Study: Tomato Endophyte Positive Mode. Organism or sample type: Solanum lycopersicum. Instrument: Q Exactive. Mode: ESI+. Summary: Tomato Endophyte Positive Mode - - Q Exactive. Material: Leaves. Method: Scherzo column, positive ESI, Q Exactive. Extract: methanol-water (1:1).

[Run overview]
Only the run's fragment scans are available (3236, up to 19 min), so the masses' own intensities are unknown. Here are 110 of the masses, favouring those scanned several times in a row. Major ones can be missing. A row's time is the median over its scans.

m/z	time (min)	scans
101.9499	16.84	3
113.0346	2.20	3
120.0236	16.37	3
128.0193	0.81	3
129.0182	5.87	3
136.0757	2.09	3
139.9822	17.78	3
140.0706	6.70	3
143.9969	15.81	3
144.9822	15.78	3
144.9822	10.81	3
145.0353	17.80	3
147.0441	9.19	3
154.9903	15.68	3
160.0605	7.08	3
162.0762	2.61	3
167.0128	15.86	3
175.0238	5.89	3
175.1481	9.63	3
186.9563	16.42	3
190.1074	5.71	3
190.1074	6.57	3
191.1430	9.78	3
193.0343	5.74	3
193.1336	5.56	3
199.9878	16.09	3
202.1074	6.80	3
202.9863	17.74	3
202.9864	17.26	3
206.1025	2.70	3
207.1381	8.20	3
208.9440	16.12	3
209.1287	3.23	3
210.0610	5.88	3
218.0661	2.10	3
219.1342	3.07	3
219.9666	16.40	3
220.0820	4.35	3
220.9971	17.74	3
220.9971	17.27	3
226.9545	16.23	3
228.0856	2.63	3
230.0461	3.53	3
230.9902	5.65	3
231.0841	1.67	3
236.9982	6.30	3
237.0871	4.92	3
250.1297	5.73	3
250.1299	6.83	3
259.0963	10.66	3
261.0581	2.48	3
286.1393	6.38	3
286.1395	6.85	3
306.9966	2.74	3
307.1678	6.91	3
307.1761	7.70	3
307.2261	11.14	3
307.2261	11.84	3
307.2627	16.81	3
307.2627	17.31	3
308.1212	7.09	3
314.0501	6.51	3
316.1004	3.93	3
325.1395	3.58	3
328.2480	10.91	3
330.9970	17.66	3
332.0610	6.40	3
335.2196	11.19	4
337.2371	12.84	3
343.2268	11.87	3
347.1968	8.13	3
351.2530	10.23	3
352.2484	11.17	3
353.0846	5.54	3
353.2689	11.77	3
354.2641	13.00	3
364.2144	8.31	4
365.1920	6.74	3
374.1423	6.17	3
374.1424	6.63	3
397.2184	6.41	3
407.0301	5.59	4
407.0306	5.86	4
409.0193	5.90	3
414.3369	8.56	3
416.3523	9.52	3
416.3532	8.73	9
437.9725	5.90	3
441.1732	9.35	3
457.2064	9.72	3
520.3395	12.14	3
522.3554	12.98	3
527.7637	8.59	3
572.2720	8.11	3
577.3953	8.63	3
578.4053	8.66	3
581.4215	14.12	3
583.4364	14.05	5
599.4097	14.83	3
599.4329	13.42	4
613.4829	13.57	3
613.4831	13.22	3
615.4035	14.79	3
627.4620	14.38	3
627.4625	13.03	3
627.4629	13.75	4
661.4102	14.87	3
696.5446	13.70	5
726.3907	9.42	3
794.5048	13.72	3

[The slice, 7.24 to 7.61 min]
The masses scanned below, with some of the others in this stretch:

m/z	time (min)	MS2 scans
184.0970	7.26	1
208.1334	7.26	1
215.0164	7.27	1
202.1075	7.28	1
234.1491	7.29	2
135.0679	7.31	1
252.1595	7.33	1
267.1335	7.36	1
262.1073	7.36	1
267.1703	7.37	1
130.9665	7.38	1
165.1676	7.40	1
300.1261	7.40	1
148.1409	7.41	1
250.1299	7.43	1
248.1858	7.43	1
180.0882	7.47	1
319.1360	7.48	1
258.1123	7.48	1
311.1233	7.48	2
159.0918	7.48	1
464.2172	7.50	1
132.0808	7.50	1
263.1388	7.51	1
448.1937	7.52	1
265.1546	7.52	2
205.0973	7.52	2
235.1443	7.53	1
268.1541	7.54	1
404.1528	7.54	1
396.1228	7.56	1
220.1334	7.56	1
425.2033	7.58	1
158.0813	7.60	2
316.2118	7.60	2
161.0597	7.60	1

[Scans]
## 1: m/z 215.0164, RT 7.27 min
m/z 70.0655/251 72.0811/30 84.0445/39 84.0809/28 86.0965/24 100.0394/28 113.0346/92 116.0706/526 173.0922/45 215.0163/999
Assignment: Reads as inorganic or metal-containing ion. This scan alone may not settle the call. (p = 0.78)

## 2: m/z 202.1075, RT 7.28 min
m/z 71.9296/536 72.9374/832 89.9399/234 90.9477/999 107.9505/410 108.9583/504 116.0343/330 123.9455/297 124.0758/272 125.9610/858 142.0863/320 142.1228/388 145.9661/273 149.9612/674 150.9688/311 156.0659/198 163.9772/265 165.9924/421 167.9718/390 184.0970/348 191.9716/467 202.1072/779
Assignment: Best ion formula, uncertain: C9H16NO4+. Some main peaks are unassigned, so the spectrum may be mixed.

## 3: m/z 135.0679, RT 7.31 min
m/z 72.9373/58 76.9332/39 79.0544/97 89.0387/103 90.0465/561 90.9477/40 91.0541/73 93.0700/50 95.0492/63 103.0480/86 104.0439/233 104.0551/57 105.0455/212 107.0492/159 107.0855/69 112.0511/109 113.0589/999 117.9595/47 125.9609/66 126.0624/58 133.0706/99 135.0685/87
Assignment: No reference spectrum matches. No confident formula. Precursor loses CH3NO to 90.0465. Low-mass fragments fit 107.0492 C7H7O+, 95.0492 C6H7O+, 93.0700 C7H9+, 91.0541 C7H7+, 89.0387 C7H5+, 79.0544 C6H7+.

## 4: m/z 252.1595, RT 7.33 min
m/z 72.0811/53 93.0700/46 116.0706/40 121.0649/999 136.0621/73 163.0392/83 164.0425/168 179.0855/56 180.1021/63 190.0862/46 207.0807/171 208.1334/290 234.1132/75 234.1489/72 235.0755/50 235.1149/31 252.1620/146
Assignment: Likely formula C14H21NO3 ([M+H]+, ion C14H22NO3+). (p = 0.82).
Peak formulas, by exact mass:
- 72.0811 = C4H10N+
- 93.0700 = C7H9+
- 121.0649 = C8H9O+
- 180.1021 = C10H14NO2+
- 190.0862 = C11H12NO2+
- 208.1334 = C12H18NO2+
- 234.1489 = C14H20NO2+
- 252.1620 = C14H22NO3+ (precursor)

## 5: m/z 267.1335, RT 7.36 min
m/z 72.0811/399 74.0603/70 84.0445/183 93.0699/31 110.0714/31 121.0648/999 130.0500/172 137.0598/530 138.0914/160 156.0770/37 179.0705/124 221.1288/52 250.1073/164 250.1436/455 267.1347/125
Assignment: Likely formula C13H18N2O4 ([M+H]+, ion C13H19N2O4+). (p = 0.78).
Peak formulas, by exact mass:
- 72.0811 = C4H10N+
- 74.0603 = C3H8NO+
- 84.0445 = C4H6NO+
- 121.0648 = C8H9O+
- 130.0500 = C5H8NO3+
- 137.0598 = C8H9O2+
- 138.0914 = C8H12NO+
- 179.0705 = C10H11O3+
- 221.1288 = C12H17N2O2+
- 250.1073 = C13H16NO4+
- 267.1347 = C13H19N2O4+ (precursor)
Ranked candidates for C13H18N2O4 [M+H]+:
- 29% gamma-glutamyltyramine, NC(CCC(=O)NCCc1ccc(O)cc1)C(=O)O
- 71% not listed

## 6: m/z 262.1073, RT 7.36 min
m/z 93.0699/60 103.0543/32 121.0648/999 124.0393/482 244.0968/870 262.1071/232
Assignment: Likely formula C14H15NO4 ([M+H]+, ion C14H16NO4+). (p = 0.84).
Peak formulas, by exact mass:
- 93.0699 = C7H9+
- 121.0648 = C8H9O+
- 124.0393 = C6H6NO2+
- 244.0968 = C14H14NO3+
- 262.1071 = C14H16NO4+ (precursor)

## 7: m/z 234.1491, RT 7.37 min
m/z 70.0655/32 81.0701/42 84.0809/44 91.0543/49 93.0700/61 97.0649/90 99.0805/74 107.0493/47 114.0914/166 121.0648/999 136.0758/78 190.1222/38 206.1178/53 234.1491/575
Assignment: Elutes with scan 4, and together they fit one molecule, C14H21NO3, as [M+H]+ there and [M+H-H2O]+ here. So this ion is probably C14H20NO2+.
Peak formulas, by exact mass:
- 81.0701 = C6H9+
- 84.0809 = C5H10N+
- 91.0543 = C7H7+
- 93.0700 = C7H9+
- 97.0649 = C6H9O+
- 99.0805 = C6H11O+
- 107.0493 = C7H7O+
- 114.0914 = C6H12NO+
- 121.0648 = C8H9O+
- 136.0758 = C8H10NO+
- 206.1178 = C12H16NO2+
- 234.1491 = C14H20NO2+ (precursor)

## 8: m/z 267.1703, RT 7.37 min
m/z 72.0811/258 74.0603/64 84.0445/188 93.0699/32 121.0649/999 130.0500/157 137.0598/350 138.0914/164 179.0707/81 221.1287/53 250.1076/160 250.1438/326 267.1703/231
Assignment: [M+H]+ of C14H22N2O3; best candidate, uncertain: COc1cc(CCC(=O)NCCCCN)ccc1O. (p = 0.56).
Peak formulas, by exact mass:
- 72.0811 = C4H10N+
- 74.0603 = C3H8NO+
- 84.0445 = C4H6NO+
- 121.0649 = C8H9O+
- 130.0500 = C5H8NO3+
- 137.0598 = C8H9O2+
- 138.0914 = C8H12NO+
- 179.0707 = C10H11O3+
- 221.1287 = C12H17N2O2+
- 250.1438 = C14H20NO3+
- 267.1703 = C14H23N2O3+ (precursor)
Ranked candidates for C14H22N2O3 [M+H]+:
- 56% COc1cc(CCC(=O)NCCCCN)ccc1O
- 44% not listed

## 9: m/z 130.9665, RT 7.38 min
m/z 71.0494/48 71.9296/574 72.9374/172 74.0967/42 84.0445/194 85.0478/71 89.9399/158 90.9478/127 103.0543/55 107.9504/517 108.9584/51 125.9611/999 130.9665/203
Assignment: Reads as inorganic or metal-containing ion. (p = 0.80)

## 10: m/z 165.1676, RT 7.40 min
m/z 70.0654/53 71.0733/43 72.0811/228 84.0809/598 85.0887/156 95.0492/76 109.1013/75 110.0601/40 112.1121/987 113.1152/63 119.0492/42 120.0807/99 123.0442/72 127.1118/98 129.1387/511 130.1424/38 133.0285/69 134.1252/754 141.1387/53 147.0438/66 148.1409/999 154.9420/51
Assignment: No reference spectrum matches. No confident formula. Precursor loses NH3 to 148.1409, CH5N to 134.1252.

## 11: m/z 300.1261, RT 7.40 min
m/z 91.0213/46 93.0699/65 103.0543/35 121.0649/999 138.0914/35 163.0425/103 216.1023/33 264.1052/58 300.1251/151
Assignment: Formula C14H21NO4S ([M+H]+), rings plus double bonds: 5. No structure assigned.
Peak formulas, by exact mass:
- 91.0213 = C3H7OS+
- 93.0699 = C7H9+
- 121.0649 = C8H9O+
- 163.0425 = C6H11O3S+
- 264.1052 = C14H18NO2S+
- 300.1251 = C14H22NO4S+ (precursor)

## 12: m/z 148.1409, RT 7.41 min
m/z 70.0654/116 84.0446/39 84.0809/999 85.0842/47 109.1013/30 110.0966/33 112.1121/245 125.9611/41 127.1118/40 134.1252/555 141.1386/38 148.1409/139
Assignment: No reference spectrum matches. No confident formula.

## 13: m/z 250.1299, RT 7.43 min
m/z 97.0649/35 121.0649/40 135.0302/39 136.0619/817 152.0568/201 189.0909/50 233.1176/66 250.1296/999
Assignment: Likely formula C11H15N5O2 ([M+H]+, ion C11H16N5O2+). (p = 0.95).
Peak formulas, by exact mass:
- 97.0649 = C6H9O+
- 121.0649 = C8H9O+
- 135.0302 = C5H3N4O+
- 136.0619 = C5H6N5+
- 152.0568 = C5H6N5O+
- 250.1296 = C11H16N5O2+ (precursor)

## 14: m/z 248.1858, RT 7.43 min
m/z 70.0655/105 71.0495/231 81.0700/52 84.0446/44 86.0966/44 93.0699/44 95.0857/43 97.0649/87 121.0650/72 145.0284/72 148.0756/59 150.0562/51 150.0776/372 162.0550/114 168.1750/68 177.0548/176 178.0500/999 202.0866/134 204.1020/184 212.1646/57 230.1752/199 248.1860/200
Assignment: Best ion formula, uncertain: C12H26NO4+. Another ion of the same compound would help confirm this.

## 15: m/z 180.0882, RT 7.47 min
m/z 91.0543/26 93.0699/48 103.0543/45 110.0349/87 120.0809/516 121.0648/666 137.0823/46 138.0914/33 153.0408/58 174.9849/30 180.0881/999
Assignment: Best ion formula, uncertain: C7H10N5O+.

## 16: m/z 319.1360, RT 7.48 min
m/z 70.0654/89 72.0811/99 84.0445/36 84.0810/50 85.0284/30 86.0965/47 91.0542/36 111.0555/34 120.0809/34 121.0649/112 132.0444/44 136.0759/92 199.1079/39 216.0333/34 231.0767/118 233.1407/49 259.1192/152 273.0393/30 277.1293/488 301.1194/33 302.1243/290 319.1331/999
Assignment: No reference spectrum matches. No confident formula. Low-mass fragments fit 136.0759 C8H10NO+, 121.0649 C8H9O+, 120.0809 C8H10N+, 111.0555 C5H7N2O+, 91.0542 C7H7+, 86.0965 C5H12N+, 85.0284 C4H5O2+, 84.0810 C5H10N+, 84.0445 C4H6NO+, 72.0811 C4H10N+, 70.0654 C4H8N+. Possible markers: 136.0759 (tyrosine immonium), 70.0654 (proline immonium).

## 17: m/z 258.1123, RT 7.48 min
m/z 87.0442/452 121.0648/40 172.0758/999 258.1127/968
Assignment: The ion is C15H16NO3+. (p = 1.00).
Peak formulas, by exact mass:
- 87.0442 = C4H7O2+
- 121.0648 = C8H9O+
- 172.0758 = C11H10NO+
- 258.1127 = C15H16NO3+ (precursor)

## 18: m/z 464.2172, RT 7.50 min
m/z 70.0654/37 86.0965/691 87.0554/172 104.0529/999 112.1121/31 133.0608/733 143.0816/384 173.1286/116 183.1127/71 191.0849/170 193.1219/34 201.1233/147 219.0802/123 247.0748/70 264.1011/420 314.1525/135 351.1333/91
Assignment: Likely formula C18H33N5O7S ([M+H]+, ion C18H34N5O7S+). (p = 0.99). Likely class: Polypeptides.
Peak formulas, by exact mass:
- 86.0965 = C5H12N+
- 87.0554 = C3H7N2O+
- 104.0529 = C4H10NS+
- 133.0608 = C4H9N2O3+
- 143.0816 = C6H11N2O2+
- 173.1286 = C8H17N2O2+
- 183.1127 = C9H15N2O2+
- 201.1233 = C9H17N2O3+
- 264.1011 = C9H18N3O4S+
- 314.1525 = C14H24N3O3S+
- 351.1333 = C12H23N4O6S+
Ranked candidates for C18H33N5O7S [M+H]+:
- 13% CCC(C)C(N)C(=O)NC(CO)C(=O)NC(CCSC)C(=O)NC(CC(N)=O)C(=O)O (in silico)
- 87% not listed

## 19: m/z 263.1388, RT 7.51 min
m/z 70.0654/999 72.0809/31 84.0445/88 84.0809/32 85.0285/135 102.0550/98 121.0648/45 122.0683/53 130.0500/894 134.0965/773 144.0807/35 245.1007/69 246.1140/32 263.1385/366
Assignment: The ion is C14H19N2O3+. (p = 0.98). Likely class: Carboxylic acids and derivatives.
Peak formulas, by exact mass:
- 70.0654 = C4H8N+
- 84.0445 = C4H6NO+
- 85.0285 = C4H5O2+
- 102.0550 = C4H8NO2+
- 121.0648 = C8H9O+
- 130.0500 = C5H8NO3+
- 134.0965 = C9H12N+
- 263.1385 = C14H19N2O3+ (precursor)

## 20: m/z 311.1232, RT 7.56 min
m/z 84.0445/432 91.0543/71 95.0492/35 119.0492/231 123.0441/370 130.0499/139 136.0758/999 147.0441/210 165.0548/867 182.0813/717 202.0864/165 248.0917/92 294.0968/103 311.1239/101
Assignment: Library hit: Glutamyltyrosine; C14H18N2O6; [M+H]+; NC(CCC(=O)NC(Cc1ccc(O)cc1)C(=O)O)C(=O)O. Isomers are not excluded.
Peak formulas, by exact mass:
- 84.0445 = C4H6NO+
- 91.0543 = C7H7+ benzyl/tropylium
- 95.0492 = C6H7O+ (piece *c1ccc(O)cc1)
- 119.0492 = C8H7O+
- 123.0441 = C7H7O2+
- 130.0499 = C5H8NO3+ (piece *C(=O)CCC(N)C(=O)O)
- 136.0758 = C8H10NO+ tyrosine immonium
- 147.0441 = C9H7O2+
- 165.0548 = C9H9O3+ (piece *C(Cc1ccc(O)cc1)C(=O)O)
- 182.0813 = C9H12NO3+ (piece *NC(Cc1ccc(O)cc1)C(=O)O)
- 202.0864 = C12H12NO2+
- 248.0917 = C13H14NO4+
- 294.0968 = C14H16NO6+
- 311.1239 = C14H19N2O6+ (precursor)

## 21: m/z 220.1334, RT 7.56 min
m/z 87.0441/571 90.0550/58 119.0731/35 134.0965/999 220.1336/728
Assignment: The ion is C13H18NO2+. (p = 0.97).
Peak formulas, by exact mass:
- 87.0441 = C4H7O2+
- 90.0550 = C3H8NO2+
- 134.0965 = C9H12N+
- 220.1336 = C13H18NO2+ (precursor)

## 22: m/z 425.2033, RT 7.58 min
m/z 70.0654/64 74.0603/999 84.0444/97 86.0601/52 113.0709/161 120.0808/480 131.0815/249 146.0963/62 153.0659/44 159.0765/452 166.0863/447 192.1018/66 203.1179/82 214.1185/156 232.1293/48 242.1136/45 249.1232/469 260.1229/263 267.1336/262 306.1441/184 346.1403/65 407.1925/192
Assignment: Likely formula C19H28N4O7 ([M+H]+, ion C19H29N4O7+). (p = 1.00).
Peak formulas, by exact mass:
- 70.0654 = C4H8N+
- 74.0603 = C3H8NO+
- 84.0444 = C4H6NO+
- 86.0601 = C4H8NO+
- 113.0709 = C5H9N2O+
- 120.0808 = C8H10N+
- 131.0815 = C5H11N2O2+
- 146.0963 = C10H12N+
- 153.0659 = C7H9N2O2+
- 159.0765 = C6H11N2O3+
- 166.0863 = C9H12NO2+
- 192.1018 = C11H14NO2+
- 203.1179 = C12H15N2O+
- 214.1185 = C9H16N3O3+
- 232.1293 = C9H18N3O4+
- 242.1136 = C10H16N3O4+
- 249.1232 = C13H17N2O3+
- 267.1336 = C13H19N2O4+
- 306.1441 = C15H20N3O4+
- 346.1403 = C17H20N3O5+
- 407.1925 = C19H27N4O6+
Ranked candidates for C19H28N4O7 [M+H]+:
- 11% CC(O)C(N)C(=O)NCC(=O)NC(C(=O)NC(Cc1ccccc1)C(=O)O)C(C)O (in silico)
- 4% CC(O)C(NC(=O)CN)C(=O)NC(C(=O)NC(Cc1ccccc1)C(=O)O)C(C)O (in silico)
- 85% not listed

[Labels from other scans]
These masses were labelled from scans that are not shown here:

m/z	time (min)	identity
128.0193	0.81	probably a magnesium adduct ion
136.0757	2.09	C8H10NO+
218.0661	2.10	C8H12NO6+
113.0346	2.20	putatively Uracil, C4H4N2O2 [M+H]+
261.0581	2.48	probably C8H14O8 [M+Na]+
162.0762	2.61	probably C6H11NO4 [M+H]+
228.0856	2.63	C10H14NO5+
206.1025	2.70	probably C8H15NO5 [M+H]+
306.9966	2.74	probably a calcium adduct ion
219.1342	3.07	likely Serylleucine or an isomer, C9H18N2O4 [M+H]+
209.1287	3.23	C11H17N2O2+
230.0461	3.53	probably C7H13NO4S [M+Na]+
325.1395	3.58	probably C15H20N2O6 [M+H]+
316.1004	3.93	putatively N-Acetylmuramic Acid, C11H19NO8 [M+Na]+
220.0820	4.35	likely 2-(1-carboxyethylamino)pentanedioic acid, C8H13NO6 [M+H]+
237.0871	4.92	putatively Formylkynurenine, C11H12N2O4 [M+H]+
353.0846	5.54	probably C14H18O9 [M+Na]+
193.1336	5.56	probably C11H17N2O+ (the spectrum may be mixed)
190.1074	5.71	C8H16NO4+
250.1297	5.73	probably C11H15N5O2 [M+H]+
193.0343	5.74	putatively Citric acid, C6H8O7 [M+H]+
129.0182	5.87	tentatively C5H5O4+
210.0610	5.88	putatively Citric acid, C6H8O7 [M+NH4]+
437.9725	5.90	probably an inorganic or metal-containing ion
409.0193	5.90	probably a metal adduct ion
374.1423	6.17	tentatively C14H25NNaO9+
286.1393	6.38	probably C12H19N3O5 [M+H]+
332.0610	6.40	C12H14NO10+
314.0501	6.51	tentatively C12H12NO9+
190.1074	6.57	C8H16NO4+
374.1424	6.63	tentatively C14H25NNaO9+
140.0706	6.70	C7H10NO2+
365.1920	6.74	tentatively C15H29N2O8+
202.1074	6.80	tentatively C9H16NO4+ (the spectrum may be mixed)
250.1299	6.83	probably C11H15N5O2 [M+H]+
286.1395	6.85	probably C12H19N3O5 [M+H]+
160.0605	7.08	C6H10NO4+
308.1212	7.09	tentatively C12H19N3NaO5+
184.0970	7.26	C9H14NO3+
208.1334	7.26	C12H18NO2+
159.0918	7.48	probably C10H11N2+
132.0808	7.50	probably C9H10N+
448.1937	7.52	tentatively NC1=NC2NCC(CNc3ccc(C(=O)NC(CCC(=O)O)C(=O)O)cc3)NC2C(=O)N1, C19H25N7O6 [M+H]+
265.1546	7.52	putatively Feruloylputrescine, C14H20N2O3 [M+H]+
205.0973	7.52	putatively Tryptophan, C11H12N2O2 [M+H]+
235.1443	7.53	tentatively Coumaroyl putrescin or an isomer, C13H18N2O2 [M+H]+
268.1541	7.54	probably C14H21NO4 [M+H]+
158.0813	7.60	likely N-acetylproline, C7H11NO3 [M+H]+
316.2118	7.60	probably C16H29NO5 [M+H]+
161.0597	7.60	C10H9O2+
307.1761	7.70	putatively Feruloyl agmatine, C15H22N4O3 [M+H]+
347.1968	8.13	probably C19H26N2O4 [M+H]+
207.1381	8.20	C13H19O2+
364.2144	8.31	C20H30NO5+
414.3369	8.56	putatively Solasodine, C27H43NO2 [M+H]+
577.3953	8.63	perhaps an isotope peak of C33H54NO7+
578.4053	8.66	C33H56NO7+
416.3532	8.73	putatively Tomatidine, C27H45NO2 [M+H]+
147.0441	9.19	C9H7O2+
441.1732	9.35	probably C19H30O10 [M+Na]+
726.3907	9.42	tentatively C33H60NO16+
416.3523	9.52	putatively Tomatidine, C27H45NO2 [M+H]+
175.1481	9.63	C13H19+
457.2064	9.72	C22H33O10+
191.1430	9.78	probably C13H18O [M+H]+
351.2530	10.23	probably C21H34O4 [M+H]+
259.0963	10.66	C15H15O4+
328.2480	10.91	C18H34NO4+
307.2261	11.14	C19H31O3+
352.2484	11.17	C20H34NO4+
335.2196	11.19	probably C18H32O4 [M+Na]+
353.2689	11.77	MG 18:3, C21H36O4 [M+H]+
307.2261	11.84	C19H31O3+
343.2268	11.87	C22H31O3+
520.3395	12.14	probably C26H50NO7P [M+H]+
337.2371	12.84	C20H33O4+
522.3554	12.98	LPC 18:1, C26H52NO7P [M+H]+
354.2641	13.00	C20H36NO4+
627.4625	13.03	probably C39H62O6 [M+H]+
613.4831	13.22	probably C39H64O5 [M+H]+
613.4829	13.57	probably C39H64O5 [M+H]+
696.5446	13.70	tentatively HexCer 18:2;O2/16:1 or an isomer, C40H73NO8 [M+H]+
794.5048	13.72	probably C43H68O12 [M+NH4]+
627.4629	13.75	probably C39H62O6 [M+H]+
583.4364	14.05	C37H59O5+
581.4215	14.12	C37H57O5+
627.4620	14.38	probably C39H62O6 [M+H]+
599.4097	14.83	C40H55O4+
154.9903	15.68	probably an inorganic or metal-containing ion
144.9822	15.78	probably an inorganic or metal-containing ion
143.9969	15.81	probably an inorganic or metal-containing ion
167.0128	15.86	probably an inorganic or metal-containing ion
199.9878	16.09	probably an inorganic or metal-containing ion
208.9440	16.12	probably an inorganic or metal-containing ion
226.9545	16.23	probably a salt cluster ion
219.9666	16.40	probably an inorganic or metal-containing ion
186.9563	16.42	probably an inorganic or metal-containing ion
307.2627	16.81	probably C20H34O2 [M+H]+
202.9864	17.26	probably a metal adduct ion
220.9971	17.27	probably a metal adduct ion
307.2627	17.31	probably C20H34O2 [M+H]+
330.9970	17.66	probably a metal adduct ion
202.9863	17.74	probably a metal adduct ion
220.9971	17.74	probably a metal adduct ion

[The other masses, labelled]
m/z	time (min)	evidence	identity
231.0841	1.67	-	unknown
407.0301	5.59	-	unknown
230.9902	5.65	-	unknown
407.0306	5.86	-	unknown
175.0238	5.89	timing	probably [M+H-H2O]+ of the molecule that gives 210.0610 (putatively Citric acid)
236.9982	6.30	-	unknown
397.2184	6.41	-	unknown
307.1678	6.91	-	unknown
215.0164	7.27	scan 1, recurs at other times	probably an inorganic or metal-containing ion (perhaps background, or a peak's tail)
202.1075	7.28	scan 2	tentatively C9H16NO4+ (the spectrum may be mixed)
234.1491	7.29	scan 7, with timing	probably [M+H-H2O]+ of the molecule that gives 252.1595 (C14H21NO3)
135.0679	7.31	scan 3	unknown
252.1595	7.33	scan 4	probably C14H21NO3 [M+H]+
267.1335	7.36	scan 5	probably C13H18N2O4 [M+H]+
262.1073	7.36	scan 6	probably C14H15NO4 [M+H]+
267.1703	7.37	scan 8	tentatively COc1cc(CCC(=O)NCCCCN)ccc1O, C14H22N2O3 [M+H]+
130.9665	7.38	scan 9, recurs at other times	probably an inorganic or metal-containing ion (perhaps background, or a peak's tail)
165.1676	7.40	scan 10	unknown
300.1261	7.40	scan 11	probably C14H21NO4S [M+H]+
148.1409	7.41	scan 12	unknown
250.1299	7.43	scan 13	probably C11H15N5O2 [M+H]+
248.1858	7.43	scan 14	tentatively C12H26NO4+
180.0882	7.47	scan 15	tentatively C7H10N5O+
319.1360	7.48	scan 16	unknown
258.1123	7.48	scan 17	C15H16NO3+
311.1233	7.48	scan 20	putatively Glutamyltyrosine, C14H18N2O6 [M+H]+
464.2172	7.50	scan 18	probably C18H33N5O7S [M+H]+
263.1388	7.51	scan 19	C14H19N2O3+
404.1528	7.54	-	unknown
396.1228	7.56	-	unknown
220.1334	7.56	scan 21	C13H18NO2+
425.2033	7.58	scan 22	probably C19H28N4O7 [M+H]+
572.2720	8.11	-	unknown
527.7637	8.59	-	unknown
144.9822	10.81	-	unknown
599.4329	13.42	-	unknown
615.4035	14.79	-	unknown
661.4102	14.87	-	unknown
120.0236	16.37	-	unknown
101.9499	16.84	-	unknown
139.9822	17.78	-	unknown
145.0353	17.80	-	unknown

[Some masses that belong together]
- At 5.88 min, 2 masses probably come from one molecule, putatively Citric acid (C6H8O7): 210.0610 [M+NH4]+ and 175.0238 [M+H-H2O]+.
- At 7.33 min, 2 masses probably come from one molecule, C14H21NO3: 252.1595 [M+H]+ and 234.1491 [M+H-H2O]+.